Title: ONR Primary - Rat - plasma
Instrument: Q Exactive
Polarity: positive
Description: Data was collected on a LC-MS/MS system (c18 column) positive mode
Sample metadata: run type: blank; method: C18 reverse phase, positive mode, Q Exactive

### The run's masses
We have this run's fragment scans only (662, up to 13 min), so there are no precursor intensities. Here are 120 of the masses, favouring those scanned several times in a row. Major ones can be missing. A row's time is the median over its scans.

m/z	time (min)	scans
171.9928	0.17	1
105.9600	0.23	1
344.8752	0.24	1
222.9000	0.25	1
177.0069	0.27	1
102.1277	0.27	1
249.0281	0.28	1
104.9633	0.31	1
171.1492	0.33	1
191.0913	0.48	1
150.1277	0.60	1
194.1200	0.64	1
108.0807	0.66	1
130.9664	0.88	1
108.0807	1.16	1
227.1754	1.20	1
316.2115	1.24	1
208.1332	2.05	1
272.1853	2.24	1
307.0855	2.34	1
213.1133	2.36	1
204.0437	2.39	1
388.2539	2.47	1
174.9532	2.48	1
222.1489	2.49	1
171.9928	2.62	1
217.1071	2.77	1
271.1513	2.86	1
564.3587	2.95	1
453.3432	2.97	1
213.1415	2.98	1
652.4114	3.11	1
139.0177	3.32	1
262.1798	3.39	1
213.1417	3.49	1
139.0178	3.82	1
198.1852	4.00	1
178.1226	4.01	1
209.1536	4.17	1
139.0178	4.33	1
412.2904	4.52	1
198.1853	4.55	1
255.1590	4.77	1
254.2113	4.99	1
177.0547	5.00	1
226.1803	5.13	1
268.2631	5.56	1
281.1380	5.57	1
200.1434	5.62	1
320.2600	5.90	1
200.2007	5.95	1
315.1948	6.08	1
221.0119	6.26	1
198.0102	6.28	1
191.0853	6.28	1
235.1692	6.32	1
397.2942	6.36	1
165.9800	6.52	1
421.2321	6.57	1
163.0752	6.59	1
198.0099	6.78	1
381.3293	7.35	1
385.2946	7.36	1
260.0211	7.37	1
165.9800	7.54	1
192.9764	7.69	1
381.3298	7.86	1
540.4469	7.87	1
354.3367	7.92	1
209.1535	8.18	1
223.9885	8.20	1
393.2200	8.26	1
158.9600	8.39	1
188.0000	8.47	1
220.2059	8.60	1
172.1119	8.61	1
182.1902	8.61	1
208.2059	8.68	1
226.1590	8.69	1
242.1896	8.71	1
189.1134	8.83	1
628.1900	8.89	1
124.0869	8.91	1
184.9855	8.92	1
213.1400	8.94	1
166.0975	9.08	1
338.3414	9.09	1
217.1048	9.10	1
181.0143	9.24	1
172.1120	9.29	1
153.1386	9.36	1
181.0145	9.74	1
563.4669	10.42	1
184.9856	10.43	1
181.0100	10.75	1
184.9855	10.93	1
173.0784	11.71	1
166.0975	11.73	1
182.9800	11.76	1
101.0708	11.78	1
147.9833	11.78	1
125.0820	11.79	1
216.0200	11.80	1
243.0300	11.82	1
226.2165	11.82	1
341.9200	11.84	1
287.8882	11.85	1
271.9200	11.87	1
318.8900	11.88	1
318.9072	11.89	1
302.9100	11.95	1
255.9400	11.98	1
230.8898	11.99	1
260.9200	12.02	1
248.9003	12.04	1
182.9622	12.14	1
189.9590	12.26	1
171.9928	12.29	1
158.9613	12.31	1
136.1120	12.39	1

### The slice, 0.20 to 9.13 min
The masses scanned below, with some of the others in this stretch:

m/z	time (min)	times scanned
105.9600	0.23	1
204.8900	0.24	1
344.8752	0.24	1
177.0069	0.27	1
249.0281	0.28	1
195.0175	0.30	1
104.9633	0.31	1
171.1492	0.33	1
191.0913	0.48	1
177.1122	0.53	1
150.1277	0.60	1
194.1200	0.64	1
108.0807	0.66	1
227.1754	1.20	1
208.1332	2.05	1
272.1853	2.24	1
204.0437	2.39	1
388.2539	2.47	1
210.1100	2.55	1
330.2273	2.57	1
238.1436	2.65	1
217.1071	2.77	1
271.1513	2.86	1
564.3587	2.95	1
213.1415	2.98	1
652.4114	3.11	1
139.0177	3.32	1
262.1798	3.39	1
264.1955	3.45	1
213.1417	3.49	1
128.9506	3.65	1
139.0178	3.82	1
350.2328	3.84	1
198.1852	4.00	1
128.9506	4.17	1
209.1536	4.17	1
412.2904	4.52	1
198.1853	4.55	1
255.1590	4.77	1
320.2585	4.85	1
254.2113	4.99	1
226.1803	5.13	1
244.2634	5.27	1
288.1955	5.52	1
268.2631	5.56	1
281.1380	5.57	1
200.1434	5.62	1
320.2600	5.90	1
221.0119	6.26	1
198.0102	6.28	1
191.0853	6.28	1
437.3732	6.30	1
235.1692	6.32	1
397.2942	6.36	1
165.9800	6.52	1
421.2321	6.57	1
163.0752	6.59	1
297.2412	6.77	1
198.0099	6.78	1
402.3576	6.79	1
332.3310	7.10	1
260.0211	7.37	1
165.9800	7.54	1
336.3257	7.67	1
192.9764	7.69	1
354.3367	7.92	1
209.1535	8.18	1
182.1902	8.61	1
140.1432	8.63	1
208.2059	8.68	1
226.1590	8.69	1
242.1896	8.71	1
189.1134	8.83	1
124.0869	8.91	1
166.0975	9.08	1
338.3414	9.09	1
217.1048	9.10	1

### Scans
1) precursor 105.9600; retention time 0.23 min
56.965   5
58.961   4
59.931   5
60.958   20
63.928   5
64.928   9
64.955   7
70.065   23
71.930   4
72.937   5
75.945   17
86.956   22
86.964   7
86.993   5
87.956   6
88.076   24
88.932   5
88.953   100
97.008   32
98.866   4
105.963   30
Likely inorganic or metal-containing ion. Confidence 0.65.

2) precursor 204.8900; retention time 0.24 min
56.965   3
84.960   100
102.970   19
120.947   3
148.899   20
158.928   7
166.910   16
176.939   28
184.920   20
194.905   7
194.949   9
Likely inorganic or metal-containing ion. Confidence 0.80.

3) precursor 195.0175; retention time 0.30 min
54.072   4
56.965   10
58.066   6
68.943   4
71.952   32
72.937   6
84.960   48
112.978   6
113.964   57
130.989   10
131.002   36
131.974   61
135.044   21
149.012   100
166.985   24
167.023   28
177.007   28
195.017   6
Likely metal adduct ion. Confidence 0.57.

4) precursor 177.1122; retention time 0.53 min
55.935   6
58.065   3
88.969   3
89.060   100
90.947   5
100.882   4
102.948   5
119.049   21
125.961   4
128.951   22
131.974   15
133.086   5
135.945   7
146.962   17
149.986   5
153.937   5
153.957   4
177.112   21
Likely inorganic or metal-containing ion. Confidence 0.80.

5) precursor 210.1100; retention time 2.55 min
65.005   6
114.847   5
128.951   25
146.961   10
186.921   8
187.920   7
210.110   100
Best ion formula, uncertain: C9H17NNaO3+. Another ion of the same compound would help confirm this.

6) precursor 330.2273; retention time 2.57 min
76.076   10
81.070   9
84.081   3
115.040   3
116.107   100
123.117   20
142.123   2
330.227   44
C17H32NO5+; most likely C17H31NO5 as [M+H]+. No structure assigned. Confidence 0.97. Class: Fatty Acyls.
Fragment ions:
76.076 C3H10NO+
81.070 C6H9+
116.107 C6H14NO+
123.117 C9H15+
330.227 C17H32NO5+ precursor
Structure candidates for C17H31NO5 [M+H]+, most likely first:
9% COCCN1C(C)(C)CC(OC(=O)CCCC(=O)O)CC1(C)C (in silico)
6% COCCN1C(C)(C)CC(OC(=O)CCC(=O)OC)CC1(C)C (in silico)
85% none of these

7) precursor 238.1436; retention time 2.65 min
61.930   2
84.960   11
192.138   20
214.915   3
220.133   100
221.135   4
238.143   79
C13H20NO3+; most likely C13H19NO3 as [M+H]+. No structure assigned. Confidence 0.81.
Fragment ions:
192.138 C12H18NO+
220.133 C13H18NO2+
238.143 C13H20NO3+ precursor

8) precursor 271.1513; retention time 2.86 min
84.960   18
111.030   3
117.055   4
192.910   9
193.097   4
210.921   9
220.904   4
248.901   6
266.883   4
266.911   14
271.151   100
Likely inorganic or metal-containing ion. Confidence 0.80.

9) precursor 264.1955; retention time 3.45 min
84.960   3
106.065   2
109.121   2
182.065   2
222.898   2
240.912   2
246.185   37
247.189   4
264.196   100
C16H26NO2+; most likely C16H25NO2 as [M+H]+. No structure assigned. Confidence 0.77.
Fragment ions:
106.065 C7H8N+
246.185 C16H24NO+
264.196 C16H26NO2+ precursor
Structure candidates for C16H25NO2 [M+H]+, most likely first:
20% Fawcettimine, CC1CC2CC(=O)C3CCCN4CCCC23C4(O)C1
10% Lycodoline, CC1CC2CC(=O)C3CCCN4CCCC2(O)C34C1
8% CC1CC2CC3OC24C(O)CCN2CCCC3C24C1
62% none of these

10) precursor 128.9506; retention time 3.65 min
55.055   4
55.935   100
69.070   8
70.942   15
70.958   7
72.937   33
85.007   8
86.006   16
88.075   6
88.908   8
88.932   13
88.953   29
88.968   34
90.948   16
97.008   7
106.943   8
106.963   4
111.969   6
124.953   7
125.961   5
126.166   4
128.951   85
Likely inorganic or metal-containing ion. Confidence 0.80.

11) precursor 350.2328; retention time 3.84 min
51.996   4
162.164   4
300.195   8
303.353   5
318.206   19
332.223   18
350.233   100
C20H32NO4+; most likely C20H31NO4 as [M+H]+. No structure assigned. Confidence 0.86.
Fragment ions:
300.195 C19H26NO2+
318.206 C19H28NO3+
332.223 C20H30NO3+
350.233 C20H32NO4+ precursor

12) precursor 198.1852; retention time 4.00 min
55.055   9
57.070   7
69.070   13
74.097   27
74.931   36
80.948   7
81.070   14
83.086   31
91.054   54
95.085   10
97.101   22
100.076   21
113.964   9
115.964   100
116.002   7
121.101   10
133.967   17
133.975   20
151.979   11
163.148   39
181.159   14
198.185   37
Composition C12H24NO+; not identified further. Confidence 0.99.
Fragment ions:
55.055 C4H7+
57.070 C4H9+
69.070 C5H9+
74.097 C4H12N+
81.070 C6H9+
83.086 C6H11+
91.054 C7H7+
95.085 C7H11+
97.101 C7H13+
100.076 C5H10NO+
121.101 C9H13+
163.148 C12H19+
181.159 C12H21O+
198.185 C12H24NO+ precursor

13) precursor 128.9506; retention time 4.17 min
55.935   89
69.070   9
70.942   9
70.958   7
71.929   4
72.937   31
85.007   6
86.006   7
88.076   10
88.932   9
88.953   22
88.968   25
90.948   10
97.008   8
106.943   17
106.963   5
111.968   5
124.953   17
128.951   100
Likely inorganic or metal-containing ion. Confidence 0.80.

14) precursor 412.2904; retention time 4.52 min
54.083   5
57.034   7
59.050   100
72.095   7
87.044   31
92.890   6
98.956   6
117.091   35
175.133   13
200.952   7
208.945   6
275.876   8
Best ion formula, uncertain: C19H42NO8+. Confidence 0.66.
Fragment ions:
57.034 C3H5O+
59.050 C3H7O+
87.044 C4H7O2+
117.091 C6H13O2+
175.133 C9H19O3+
Structure candidates for C19H38O8 [M+NH4]+, most likely first:
10% CC(COC(C)COC(C)COC(C)COC(C)COC(C)CO)OC=O (in silico)
6% CC(O)COC(C)COC(C)COC(C)COC(C)COC(C)COC=O (in silico)
84% none of these

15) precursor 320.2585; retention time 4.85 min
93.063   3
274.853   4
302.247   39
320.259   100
Composition C20H34NO2+; not identified further. Confidence 1.00.
Fragment ions:
302.247 C20H32NO+
320.259 C20H34NO2+ precursor

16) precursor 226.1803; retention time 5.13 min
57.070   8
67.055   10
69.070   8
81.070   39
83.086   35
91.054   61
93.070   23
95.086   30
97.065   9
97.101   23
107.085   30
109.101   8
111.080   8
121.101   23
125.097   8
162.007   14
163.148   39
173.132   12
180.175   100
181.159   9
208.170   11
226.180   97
Composition C13H24NO2+; not identified further. Confidence 1.00.
Fragment ions:
57.070 C4H9+
67.055 C5H7+
69.070 C5H9+
81.070 C6H9+
83.086 C6H11+
91.054 C7H7+
93.070 C7H9+
95.086 C7H11+
97.065 C6H9O+
97.101 C7H13+
107.085 C8H11+
109.101 C8H13+
111.080 C7H11O+
121.101 C9H13+
125.097 C8H13O+
163.148 C12H19+
173.132 C13H17+
180.175 C12H22N+
181.159 C12H21O+
208.170 C13H22NO+
226.180 C13H24NO2+ precursor
Structure candidates, most likely first:
7% 13-amino-13-oxotridecanoic acid, NC(=O)CCCCCCCCCCCC(=O)O as [M+H-H2O]+ (in silico)
4% 12-cyanododecanoic acid, N#CCCCCCCCCCCCC(=O)O as [M+H]+
89% none of these

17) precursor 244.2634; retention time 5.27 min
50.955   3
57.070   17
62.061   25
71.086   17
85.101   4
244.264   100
C15H34NO+; most likely C15H33NO as [M+H]+. No structure assigned. Confidence 0.99.
Fragment ions:
57.070 C4H9+
62.061 C2H8NO+
71.086 C5H11+
85.101 C6H13+
244.264 C15H34NO+ precursor
Structure candidates for C15H33NO [M+H]+, most likely first:
16% 2-(tridecan-2-ylamino)ethanol, CCCCCCCCCCCC(C)NCCO
84% none of these

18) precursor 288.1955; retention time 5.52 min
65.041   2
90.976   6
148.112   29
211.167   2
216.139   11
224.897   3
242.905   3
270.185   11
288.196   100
Composition C18H26NO2+; not identified further. Confidence 0.90.
Fragment ions:
148.112 C10H14N+
216.139 C14H18NO+
270.185 C18H24NO+
288.196 C18H26NO2+ precursor

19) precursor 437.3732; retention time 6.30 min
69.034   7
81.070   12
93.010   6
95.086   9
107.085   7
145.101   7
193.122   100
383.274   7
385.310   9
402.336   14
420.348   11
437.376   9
Best ion formula, uncertain: C26H49N2O3+. Confidence 0.79.
Fragment ions:
69.034 C4H5O+
81.070 C6H9+
95.086 C7H11+
107.085 C8H11+
145.101 C11H13+
193.122 C12H17O2+
402.336 C26H44NO2+
420.348 C26H46NO3+
437.376 C26H49N2O3+ precursor

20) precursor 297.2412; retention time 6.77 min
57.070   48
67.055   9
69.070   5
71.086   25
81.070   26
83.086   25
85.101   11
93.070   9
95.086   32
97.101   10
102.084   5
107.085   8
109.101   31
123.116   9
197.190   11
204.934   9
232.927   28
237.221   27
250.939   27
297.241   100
Best ion formula, uncertain: C18H33O3+. This scan alone may not settle the call. Confidence 0.70.
Fragment ions:
57.070 C4H9+
67.055 C5H7+
69.070 C5H9+
71.086 C5H11+
81.070 C6H9+
83.086 C6H11+
85.101 C6H13+
93.070 C7H9+
95.086 C7H11+
97.101 C7H13+
107.085 C8H11+
109.101 C8H13+
123.116 C9H15+
197.190 C13H25O+
237.221 C16H29O+
297.241 C18H33O3+ precursor

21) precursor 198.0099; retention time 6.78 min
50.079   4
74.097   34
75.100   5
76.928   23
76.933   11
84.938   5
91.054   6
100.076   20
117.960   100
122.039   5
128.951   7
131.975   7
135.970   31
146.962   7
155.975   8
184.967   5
Likely inorganic or metal-containing ion. Confidence 0.80.

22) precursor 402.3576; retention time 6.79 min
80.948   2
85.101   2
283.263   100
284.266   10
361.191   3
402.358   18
[M]+ of C23H48NO4; a weak lead is 2-hexadecanoyloxyethyl-bis(2-hydroxyethyl)-methylazanium, CCCCCCCCCCCCCCCC(=O)OCC[N+](C)(CCO)CCO or something close to it. Confidence 0.70.
Fragment ions:
283.263 C18H35O2+
402.358 C23H48NO4+ precursor

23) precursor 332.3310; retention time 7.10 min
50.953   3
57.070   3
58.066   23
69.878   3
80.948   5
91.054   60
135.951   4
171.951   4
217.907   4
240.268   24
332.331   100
[M]+ of C23H42N: Benzyl-dimethyl-tetradecylammonium, CCCCCCCCCCCCCC[N+](C)(C)Cc1ccccc1, or an isomer much like it. Confidence 0.94. Class: Benzene and substituted derivatives.
Fragment ions:
57.070 C4H9+
58.066 C3H8N+
91.054 C7H7+
240.268 C16H34N+
332.331 C23H42N+ precursor

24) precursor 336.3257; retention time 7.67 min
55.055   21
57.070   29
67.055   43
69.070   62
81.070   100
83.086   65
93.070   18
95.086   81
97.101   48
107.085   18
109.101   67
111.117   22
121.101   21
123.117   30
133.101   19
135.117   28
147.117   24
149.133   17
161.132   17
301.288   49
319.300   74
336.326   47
Composition C22H42NO+; not identified further. Confidence 0.99.
Fragment ions:
55.055 C4H7+
57.070 C4H9+
67.055 C5H7+
69.070 C5H9+
81.070 C6H9+
83.086 C6H11+
93.070 C7H9+
95.086 C7H11+
97.101 C7H13+
107.085 C8H11+
109.101 C8H13+
111.117 C8H15+
121.101 C9H13+
123.117 C9H15+
133.101 C10H13+
135.117 C10H15+
147.117 C11H15+
149.133 C11H17+
161.132 C12H17+
301.288 C22H37+
319.300 C22H39O+
336.326 C22H42NO+ precursor

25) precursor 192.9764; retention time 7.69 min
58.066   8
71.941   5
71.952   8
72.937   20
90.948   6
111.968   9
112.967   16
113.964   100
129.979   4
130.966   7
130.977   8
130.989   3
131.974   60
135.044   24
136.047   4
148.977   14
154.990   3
Likely inorganic or metal-containing ion. Confidence 0.80.

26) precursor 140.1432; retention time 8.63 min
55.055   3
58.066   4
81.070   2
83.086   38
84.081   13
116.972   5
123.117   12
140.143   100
Composition C9H18N+; not identified further. Confidence 1.00.
Fragment ions:
55.055 C4H7+
58.066 C3H8N+
81.070 C6H9+
83.086 C6H11+
84.081 C5H10N+
123.117 C9H15+
140.143 C9H18N+ precursor

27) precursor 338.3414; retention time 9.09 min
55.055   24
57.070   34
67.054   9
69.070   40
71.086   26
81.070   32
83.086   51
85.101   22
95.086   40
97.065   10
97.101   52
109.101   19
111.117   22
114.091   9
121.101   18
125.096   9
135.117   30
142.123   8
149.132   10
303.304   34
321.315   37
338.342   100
FA 22:1 amide, C22H43NO, [M+H]+ (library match). The chain is known only by its carbons and double bonds. Compound class: fatty acid amide.
Fragment ions:
55.055 C4H7+
57.070 C4H9+
67.054 C5H7+
69.070 C5H9+
71.086 C5H11+
81.070 C6H9+
83.086 C6H11+
85.101 C6H13+
95.086 C7H11+
97.065 C6H9O+
97.101 C7H13+
109.101 C8H13+
111.117 C8H15+
114.091 C6H12NO+
121.101 C9H13+
125.096 C8H13O+
135.117 C10H15+
142.123 C8H16NO+
149.132 C11H17+
303.304 C22H39+
321.315 C22H41O+
338.342 C22H44NO+ precursor

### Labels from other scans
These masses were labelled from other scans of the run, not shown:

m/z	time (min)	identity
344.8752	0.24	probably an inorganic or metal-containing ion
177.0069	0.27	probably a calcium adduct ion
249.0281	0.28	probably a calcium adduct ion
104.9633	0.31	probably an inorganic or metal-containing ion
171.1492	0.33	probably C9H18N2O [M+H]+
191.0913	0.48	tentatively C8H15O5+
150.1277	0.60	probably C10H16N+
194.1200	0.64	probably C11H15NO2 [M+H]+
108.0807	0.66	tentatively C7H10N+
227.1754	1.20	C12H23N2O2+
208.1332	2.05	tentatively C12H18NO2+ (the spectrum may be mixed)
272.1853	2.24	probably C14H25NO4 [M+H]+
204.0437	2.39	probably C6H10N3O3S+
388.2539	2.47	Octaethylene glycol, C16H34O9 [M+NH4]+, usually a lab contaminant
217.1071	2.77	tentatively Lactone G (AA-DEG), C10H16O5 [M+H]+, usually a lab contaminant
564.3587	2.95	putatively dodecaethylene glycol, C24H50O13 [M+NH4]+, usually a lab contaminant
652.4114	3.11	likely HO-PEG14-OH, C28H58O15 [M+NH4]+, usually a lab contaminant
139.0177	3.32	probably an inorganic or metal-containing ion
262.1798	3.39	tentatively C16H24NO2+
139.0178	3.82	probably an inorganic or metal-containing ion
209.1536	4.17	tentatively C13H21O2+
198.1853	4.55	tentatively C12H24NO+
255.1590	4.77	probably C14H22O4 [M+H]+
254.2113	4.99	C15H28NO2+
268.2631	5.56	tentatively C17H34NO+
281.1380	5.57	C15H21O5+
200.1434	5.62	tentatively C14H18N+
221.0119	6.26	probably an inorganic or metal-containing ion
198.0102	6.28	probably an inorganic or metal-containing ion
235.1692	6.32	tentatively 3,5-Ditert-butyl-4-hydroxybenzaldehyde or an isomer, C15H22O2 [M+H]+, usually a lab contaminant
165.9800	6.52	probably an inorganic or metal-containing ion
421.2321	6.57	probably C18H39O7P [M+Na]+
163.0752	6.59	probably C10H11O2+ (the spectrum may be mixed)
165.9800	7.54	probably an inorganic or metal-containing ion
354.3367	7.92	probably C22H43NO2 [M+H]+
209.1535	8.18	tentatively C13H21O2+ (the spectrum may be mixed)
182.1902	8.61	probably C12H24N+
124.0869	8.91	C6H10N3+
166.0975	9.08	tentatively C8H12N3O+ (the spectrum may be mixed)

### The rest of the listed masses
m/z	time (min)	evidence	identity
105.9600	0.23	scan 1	probably an inorganic or metal-containing ion
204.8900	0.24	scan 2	probably an inorganic or metal-containing ion
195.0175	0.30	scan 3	probably a metal adduct ion
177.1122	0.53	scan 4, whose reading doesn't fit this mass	unassigned
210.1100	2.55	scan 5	tentatively C9H17NNaO3+
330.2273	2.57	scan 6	probably C17H31NO5 [M+H]+
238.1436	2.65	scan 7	probably C13H19NO3 [M+H]+
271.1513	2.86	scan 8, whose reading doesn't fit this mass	unassigned
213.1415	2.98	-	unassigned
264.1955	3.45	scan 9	probably C16H25NO2 [M+H]+
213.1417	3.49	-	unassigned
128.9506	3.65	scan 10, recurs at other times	probably an inorganic or metal-containing ion (perhaps background, or a peak's tail)
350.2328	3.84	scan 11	probably C20H31NO4 [M+H]+
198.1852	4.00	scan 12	C12H24NO+
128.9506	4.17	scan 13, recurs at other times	probably an inorganic or metal-containing ion (perhaps background, or a peak's tail)
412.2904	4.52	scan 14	tentatively C19H42NO8+
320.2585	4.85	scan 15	C20H34NO2+
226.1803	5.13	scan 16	C13H24NO2+
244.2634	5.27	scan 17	probably C15H33NO [M+H]+
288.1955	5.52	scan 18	C18H26NO2+
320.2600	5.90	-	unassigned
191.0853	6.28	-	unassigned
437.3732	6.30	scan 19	tentatively C26H49N2O3+
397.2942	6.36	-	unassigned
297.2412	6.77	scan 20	tentatively C18H33O3+
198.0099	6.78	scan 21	probably an inorganic or metal-containing ion
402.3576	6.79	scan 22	tentatively 2-hexadecanoyloxyethyl-bis(2-hydroxyethyl)-methylazanium or an isomer, C23H48NO4 [M]+, usually a lab contaminant
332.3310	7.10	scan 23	Benzyl-dimethyl-tetradecylammonium or an isomer, C23H42N [M]+, usually a lab contaminant
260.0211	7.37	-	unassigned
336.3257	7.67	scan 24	C22H42NO+
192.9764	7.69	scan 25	probably an inorganic or metal-containing ion
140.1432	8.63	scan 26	C9H18N+
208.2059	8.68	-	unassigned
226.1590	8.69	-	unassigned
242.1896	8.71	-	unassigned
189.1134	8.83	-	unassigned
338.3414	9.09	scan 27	putatively FA 22:1 amide, C22H43NO [M+H]+, usually a lab contaminant
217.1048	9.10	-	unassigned